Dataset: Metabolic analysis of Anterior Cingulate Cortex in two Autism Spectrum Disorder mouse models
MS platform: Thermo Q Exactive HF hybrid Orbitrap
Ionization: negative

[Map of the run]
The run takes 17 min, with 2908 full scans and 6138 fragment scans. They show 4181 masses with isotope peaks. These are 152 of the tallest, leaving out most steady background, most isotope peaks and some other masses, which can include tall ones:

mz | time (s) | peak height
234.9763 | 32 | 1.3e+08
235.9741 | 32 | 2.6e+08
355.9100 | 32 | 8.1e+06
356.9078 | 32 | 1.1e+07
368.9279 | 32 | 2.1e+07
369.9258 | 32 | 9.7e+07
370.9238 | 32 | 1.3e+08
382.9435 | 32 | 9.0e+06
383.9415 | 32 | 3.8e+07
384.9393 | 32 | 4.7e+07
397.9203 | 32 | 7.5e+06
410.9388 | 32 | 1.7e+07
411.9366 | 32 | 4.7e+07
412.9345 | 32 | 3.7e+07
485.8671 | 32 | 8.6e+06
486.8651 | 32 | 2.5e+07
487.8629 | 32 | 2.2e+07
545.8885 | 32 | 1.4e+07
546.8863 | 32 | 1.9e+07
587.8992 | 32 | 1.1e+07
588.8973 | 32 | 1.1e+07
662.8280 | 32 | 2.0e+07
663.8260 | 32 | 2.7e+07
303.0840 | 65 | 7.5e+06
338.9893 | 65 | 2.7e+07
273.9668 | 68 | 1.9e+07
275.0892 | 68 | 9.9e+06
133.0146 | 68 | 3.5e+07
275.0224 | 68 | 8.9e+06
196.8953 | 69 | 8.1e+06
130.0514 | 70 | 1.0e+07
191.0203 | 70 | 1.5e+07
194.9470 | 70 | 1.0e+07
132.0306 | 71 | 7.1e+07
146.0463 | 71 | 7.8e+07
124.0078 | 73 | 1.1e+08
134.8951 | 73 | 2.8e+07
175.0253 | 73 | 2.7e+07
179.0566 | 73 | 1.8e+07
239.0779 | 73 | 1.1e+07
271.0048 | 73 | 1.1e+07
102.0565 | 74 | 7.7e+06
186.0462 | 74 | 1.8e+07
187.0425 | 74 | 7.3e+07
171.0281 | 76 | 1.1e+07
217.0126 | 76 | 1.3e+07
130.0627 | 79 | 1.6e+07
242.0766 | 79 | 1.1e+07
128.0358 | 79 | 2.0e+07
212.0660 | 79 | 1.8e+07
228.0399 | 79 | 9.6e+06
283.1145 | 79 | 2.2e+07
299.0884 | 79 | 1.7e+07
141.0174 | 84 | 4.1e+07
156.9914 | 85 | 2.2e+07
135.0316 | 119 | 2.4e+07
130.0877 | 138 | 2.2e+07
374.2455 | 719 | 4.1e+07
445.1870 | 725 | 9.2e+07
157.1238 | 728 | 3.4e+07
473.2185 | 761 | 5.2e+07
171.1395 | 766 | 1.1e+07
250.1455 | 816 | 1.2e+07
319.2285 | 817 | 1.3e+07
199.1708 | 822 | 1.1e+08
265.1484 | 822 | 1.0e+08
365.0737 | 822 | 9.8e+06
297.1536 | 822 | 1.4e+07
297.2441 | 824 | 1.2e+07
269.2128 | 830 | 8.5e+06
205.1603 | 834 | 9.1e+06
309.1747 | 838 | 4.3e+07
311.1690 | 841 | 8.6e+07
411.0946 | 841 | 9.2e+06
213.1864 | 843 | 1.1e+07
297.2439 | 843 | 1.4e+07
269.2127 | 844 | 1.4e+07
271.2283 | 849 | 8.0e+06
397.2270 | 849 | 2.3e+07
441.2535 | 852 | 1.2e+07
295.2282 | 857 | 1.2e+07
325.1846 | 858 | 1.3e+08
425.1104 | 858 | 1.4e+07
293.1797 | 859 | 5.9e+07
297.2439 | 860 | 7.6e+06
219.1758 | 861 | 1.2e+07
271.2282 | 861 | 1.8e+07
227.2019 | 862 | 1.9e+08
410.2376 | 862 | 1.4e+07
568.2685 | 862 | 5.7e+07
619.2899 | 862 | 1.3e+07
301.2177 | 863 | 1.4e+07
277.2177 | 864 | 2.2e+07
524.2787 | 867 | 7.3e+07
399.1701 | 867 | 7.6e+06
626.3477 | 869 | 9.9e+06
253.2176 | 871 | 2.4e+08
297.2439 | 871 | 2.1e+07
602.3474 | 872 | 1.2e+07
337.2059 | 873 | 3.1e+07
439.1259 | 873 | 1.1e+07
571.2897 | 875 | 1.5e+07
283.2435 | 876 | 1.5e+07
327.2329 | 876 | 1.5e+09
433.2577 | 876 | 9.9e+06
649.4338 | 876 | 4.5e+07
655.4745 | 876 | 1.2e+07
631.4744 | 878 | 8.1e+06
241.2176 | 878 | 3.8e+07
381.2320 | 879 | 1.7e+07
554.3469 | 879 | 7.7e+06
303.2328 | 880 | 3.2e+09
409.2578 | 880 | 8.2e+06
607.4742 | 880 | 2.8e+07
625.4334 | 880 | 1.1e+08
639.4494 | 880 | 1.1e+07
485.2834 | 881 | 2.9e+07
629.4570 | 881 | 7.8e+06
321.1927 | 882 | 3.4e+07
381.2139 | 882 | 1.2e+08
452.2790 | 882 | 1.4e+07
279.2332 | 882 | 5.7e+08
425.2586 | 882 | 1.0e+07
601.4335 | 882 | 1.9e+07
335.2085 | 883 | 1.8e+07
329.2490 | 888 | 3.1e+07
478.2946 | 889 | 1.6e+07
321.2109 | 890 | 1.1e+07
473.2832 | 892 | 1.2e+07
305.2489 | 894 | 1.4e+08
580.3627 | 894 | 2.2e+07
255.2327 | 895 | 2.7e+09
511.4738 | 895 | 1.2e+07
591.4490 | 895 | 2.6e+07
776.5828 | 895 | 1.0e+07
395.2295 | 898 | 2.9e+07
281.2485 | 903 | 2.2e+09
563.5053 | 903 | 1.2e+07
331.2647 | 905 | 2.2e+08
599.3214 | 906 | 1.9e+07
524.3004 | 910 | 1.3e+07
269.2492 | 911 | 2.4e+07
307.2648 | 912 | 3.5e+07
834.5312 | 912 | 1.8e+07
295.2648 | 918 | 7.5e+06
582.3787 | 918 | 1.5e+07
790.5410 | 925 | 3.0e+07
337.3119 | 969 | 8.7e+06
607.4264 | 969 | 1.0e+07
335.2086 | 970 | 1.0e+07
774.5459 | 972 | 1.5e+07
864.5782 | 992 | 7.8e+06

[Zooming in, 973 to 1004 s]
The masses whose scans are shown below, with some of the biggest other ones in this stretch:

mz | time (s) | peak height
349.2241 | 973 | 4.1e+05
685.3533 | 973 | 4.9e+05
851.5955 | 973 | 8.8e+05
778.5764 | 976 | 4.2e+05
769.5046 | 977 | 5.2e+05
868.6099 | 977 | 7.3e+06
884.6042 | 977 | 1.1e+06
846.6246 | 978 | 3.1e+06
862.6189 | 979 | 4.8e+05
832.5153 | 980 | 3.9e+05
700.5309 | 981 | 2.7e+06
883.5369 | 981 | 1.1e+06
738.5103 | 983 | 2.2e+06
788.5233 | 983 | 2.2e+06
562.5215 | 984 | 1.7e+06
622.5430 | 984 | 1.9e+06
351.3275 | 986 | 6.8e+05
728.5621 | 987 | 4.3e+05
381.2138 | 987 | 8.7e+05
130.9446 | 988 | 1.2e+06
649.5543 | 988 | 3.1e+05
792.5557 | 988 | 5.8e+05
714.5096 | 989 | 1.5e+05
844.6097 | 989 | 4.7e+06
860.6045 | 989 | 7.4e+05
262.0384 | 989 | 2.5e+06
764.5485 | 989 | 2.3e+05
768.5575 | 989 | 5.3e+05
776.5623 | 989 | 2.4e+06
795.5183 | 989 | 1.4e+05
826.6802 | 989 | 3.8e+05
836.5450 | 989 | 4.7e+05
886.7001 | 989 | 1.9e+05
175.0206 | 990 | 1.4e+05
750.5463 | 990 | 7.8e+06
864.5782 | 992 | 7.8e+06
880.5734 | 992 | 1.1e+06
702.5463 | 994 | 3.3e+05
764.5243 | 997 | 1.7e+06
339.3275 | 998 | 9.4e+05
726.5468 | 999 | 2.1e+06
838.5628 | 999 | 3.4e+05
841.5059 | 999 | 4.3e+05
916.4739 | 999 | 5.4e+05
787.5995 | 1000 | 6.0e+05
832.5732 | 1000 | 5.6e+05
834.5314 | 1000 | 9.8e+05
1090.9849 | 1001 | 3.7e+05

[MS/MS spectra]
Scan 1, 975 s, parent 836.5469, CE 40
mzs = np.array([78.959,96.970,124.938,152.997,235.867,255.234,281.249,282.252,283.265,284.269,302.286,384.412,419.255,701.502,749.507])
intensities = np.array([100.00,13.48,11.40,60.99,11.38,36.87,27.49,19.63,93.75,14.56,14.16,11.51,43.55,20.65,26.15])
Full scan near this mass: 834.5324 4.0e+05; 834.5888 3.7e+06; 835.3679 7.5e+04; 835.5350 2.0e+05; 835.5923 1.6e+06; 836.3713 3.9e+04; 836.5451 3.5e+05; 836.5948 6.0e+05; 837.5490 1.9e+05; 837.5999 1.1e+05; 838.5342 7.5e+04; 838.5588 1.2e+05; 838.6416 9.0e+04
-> Ion formula C46H79NO10P-; adduct and structure open. Estimated probability 1.00. Likely class: Glycerophospholipids.

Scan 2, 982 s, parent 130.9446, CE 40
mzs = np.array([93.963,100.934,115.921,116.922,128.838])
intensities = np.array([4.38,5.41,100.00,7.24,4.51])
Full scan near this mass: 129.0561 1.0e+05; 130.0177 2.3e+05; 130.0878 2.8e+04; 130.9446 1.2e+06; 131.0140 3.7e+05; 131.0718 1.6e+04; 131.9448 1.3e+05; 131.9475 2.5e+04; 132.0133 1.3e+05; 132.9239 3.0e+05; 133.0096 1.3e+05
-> Reads as inorganic or metal-containing ion. Estimated probability 0.80.

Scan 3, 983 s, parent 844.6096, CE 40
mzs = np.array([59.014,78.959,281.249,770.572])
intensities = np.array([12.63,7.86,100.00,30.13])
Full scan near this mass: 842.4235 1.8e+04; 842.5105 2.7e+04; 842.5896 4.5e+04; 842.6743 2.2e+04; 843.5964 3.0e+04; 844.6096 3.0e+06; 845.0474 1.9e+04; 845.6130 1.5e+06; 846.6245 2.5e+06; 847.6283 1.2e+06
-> Fragments are those of a phosphatidylcholine. Mass fits PC 18:1_18:1, C44H84NO8P, as [M+CH3COO]-. Double-bond positions are not determined.

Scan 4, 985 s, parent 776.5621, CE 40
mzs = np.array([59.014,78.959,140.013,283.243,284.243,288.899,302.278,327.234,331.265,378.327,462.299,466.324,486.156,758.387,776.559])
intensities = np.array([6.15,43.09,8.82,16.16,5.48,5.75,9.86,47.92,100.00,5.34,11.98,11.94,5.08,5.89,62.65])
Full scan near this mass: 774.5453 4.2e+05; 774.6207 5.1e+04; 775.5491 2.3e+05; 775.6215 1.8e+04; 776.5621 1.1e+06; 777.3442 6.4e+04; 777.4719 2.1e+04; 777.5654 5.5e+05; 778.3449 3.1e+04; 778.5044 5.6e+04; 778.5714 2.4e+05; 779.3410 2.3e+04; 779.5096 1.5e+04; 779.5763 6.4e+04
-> Likely formula C45H80NO7P ([M-H]-, ion C45H79NO7P-). Estimated probability 0.95. Likely class: Glycerophospholipids.

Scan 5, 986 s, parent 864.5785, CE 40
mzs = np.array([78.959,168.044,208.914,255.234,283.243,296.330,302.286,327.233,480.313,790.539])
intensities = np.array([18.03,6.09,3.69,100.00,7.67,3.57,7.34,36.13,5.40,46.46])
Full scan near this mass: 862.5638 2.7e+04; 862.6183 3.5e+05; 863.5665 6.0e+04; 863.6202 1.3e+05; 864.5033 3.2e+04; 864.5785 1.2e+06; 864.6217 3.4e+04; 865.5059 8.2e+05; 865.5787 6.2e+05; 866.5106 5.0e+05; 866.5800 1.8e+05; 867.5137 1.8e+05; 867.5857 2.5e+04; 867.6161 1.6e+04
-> The fragments point to phosphatidylcholine: PC 16:0_22:6, C46H80NO8P, [M+CH3COO]-.

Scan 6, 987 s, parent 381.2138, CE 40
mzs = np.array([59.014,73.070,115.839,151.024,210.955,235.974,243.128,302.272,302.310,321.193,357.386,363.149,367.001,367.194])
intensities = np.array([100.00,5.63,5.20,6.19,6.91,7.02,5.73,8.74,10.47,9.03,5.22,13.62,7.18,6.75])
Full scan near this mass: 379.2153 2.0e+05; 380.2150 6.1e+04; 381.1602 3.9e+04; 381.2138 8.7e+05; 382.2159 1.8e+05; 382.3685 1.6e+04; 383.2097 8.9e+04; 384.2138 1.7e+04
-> Ranked ion formulas (unconfirmed): C17H33O9- 0.24.

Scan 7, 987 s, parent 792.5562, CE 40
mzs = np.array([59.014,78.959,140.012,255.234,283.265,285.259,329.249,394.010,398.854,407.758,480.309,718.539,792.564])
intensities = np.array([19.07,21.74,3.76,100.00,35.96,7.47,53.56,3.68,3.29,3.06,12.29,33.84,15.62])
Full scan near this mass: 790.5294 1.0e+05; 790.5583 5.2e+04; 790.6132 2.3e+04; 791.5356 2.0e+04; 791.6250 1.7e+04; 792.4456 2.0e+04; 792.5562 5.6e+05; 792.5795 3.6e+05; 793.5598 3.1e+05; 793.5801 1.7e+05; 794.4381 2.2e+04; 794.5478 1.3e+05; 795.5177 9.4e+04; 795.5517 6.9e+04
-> PE 18:0_22:5, C45H80NO8P, [M-H]-; phosphatidylethanolamine by its class-specific fragments.

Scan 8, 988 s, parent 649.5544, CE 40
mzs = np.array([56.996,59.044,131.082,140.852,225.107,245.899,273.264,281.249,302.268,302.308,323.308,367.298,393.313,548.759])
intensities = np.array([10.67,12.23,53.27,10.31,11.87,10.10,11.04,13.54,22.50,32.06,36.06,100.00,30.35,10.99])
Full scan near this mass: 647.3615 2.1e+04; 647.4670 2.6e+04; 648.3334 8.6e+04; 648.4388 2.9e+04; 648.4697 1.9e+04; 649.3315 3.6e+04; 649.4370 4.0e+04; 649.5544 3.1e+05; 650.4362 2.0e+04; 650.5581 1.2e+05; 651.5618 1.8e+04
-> Likely formula C39H74N2O5 ([M-H]-, ion C39H73N2O5-). Estimated probability 0.95. Likely class: Carboxylic acids and derivatives.

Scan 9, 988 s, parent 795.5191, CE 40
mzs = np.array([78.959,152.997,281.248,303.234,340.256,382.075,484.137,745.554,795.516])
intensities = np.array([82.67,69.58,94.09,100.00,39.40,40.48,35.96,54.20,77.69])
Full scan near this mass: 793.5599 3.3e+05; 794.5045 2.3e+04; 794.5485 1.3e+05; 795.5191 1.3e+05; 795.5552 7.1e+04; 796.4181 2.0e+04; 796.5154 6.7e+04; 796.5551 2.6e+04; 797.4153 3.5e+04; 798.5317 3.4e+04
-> Level 3: PG 18:1_20:4 | C44H77O10P | [M-H]-.

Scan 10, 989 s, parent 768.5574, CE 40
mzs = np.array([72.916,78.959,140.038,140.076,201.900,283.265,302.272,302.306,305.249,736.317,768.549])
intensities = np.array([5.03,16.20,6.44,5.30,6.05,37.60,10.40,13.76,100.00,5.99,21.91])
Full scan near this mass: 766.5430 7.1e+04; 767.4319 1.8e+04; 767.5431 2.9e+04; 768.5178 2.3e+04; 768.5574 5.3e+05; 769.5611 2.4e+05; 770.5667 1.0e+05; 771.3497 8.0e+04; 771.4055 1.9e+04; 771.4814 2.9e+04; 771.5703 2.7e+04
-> Likely formula C43H80NO8P ([M-H]-, ion C43H79NO8P-). Estimated probability 0.96.

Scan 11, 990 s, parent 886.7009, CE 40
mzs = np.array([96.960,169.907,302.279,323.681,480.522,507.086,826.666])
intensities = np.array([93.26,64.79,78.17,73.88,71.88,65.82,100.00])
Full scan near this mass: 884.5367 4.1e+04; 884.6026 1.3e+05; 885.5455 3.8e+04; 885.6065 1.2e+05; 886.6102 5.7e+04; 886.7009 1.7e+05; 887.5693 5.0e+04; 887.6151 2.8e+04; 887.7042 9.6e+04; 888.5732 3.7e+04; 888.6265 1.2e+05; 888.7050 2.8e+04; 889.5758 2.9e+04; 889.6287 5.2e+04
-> Ion formula probably C50H96NO11-. Much of the strong signal is not assigned to this ion.

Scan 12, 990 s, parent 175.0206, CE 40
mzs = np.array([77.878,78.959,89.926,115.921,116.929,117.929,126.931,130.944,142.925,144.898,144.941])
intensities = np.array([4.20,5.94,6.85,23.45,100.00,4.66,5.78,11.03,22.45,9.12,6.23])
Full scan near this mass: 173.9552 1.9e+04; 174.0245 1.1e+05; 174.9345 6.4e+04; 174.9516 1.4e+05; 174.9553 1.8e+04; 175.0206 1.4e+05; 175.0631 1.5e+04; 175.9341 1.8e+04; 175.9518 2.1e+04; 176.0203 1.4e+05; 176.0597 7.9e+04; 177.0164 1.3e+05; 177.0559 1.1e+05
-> Reads as inorganic or metal-containing ion. Estimated probability 0.80. The spectrum may be mixed.

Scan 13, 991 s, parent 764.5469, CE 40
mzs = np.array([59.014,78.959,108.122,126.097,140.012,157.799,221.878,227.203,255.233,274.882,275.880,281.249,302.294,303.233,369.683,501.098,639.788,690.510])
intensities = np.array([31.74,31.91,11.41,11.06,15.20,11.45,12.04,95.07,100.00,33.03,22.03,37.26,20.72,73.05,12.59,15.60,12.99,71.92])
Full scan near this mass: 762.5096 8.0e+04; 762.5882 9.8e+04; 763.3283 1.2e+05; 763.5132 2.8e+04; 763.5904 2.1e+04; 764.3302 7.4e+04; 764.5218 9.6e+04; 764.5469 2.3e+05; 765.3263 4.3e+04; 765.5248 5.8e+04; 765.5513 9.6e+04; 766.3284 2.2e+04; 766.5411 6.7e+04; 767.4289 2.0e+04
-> Level 3: PC 14:0_16:0 | C38H76NO8P | [M+CH3COO]-. Branching and the place of the chain on the backbone are not determined.

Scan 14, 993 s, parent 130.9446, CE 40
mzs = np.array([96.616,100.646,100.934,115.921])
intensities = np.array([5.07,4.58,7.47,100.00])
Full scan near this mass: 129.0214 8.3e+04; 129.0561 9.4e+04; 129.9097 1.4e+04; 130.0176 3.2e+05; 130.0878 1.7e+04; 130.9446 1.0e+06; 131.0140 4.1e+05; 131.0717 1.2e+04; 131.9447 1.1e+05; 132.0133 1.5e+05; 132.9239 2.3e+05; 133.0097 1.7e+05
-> Reads as inorganic or metal-containing ion. Estimated probability 0.80.

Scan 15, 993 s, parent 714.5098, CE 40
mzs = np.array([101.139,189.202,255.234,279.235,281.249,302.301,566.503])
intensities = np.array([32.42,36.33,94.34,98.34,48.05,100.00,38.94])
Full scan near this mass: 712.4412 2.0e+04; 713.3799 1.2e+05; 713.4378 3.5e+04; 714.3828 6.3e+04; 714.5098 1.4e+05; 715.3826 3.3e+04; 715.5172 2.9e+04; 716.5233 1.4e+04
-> Ion formula C39H73NO8P-; adduct and structure open. Estimated probability 0.98.

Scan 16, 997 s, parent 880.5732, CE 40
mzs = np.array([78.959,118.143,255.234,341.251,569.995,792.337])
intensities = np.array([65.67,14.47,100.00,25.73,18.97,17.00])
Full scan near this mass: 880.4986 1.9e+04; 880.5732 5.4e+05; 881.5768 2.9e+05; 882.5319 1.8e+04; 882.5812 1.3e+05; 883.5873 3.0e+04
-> Ion formula probably C48H83NO11P-. A better scan would help confirm this. Estimated probability 0.69.

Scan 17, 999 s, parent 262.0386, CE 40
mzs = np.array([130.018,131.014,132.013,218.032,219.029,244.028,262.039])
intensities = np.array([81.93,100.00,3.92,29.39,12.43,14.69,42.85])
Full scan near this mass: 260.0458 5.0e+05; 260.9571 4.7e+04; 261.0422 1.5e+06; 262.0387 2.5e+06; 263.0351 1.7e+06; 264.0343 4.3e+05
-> Reads as metal adduct ion. Estimated probability 0.60.

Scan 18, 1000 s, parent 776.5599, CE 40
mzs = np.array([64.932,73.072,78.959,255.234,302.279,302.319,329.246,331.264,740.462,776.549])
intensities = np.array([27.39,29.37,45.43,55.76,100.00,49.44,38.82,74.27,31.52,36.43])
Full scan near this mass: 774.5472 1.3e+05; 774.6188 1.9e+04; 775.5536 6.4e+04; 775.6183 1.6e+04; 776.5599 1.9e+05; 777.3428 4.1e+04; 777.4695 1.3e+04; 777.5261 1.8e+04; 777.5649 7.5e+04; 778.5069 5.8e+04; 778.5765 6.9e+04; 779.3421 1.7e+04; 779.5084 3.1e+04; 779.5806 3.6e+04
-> Ion formula C45H79NO7P-; adduct and structure open. A better scan would help confirm this.

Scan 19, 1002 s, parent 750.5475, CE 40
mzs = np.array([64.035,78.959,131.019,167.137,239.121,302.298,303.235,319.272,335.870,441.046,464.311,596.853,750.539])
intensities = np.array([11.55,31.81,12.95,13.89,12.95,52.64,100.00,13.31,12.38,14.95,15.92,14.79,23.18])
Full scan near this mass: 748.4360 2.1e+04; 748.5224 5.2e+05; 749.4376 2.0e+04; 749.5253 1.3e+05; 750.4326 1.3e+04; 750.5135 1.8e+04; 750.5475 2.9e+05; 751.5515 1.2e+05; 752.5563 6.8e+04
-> Likely formula C43H78NO7P ([M-H]-, ion C43H77NO7P-). Estimated probability 0.93. Likely class: Glycerophospholipids. A better scan would help confirm this.

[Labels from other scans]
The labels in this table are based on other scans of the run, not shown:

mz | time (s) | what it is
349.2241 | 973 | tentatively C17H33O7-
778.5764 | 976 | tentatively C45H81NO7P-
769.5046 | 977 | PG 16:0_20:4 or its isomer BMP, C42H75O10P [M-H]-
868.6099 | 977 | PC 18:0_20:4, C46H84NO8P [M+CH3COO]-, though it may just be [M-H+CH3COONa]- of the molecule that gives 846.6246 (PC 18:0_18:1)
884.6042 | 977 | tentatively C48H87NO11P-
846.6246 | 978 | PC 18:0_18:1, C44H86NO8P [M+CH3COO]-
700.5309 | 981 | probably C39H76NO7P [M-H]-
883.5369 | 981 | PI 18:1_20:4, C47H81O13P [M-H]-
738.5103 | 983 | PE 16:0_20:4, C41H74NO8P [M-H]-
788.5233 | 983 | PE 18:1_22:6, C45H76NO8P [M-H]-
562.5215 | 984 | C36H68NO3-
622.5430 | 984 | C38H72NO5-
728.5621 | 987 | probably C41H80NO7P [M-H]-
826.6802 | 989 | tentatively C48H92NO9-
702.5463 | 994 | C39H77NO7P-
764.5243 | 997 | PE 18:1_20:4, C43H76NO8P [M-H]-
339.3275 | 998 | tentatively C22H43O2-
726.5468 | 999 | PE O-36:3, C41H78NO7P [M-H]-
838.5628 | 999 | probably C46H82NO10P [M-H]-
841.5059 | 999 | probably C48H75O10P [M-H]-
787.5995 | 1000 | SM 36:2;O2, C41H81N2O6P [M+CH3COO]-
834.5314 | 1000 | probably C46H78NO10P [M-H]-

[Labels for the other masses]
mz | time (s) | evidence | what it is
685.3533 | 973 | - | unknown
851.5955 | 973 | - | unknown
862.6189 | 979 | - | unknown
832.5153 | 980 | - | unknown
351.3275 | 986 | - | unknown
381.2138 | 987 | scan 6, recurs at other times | unknown (perhaps background, or a peak's tail)
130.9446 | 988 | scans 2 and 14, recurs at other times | probably an inorganic or metal-containing ion (perhaps background, or a peak's tail)
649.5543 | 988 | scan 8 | probably C39H74N2O5 [M-H]-
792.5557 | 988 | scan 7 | PE 18:0_22:5, C45H80NO8P [M-H]-
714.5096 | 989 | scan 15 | C39H73NO8P-
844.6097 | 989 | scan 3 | PC 18:1_18:1, C44H84NO8P [M+CH3COO]-
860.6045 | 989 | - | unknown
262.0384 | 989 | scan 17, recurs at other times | probably a metal adduct ion (perhaps background, or a peak's tail)
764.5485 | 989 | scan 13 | PC 14:0_16:0, C38H76NO8P [M+CH3COO]-
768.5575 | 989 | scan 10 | probably C43H80NO8P [M-H]-
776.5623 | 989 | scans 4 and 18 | probably C45H80NO7P [M-H]-
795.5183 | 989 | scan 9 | PG 18:1_20:4 or its isomer BMP, C44H77O10P [M-H]-
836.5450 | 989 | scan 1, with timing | C46H79NO10P-, though it may just be [M-H+HCOONa]- of the molecule that gives 768.5575 (C43H80NO8P)
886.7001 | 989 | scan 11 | tentatively C50H96NO11- (the spectrum may be mixed)
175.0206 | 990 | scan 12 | probably an inorganic or metal-containing ion
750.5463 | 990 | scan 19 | probably C43H78NO7P [M-H]-
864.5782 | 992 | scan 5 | PC 16:0_22:6, C46H80NO8P [M+CH3COO]-
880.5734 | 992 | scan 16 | tentatively C48H83NO11P-
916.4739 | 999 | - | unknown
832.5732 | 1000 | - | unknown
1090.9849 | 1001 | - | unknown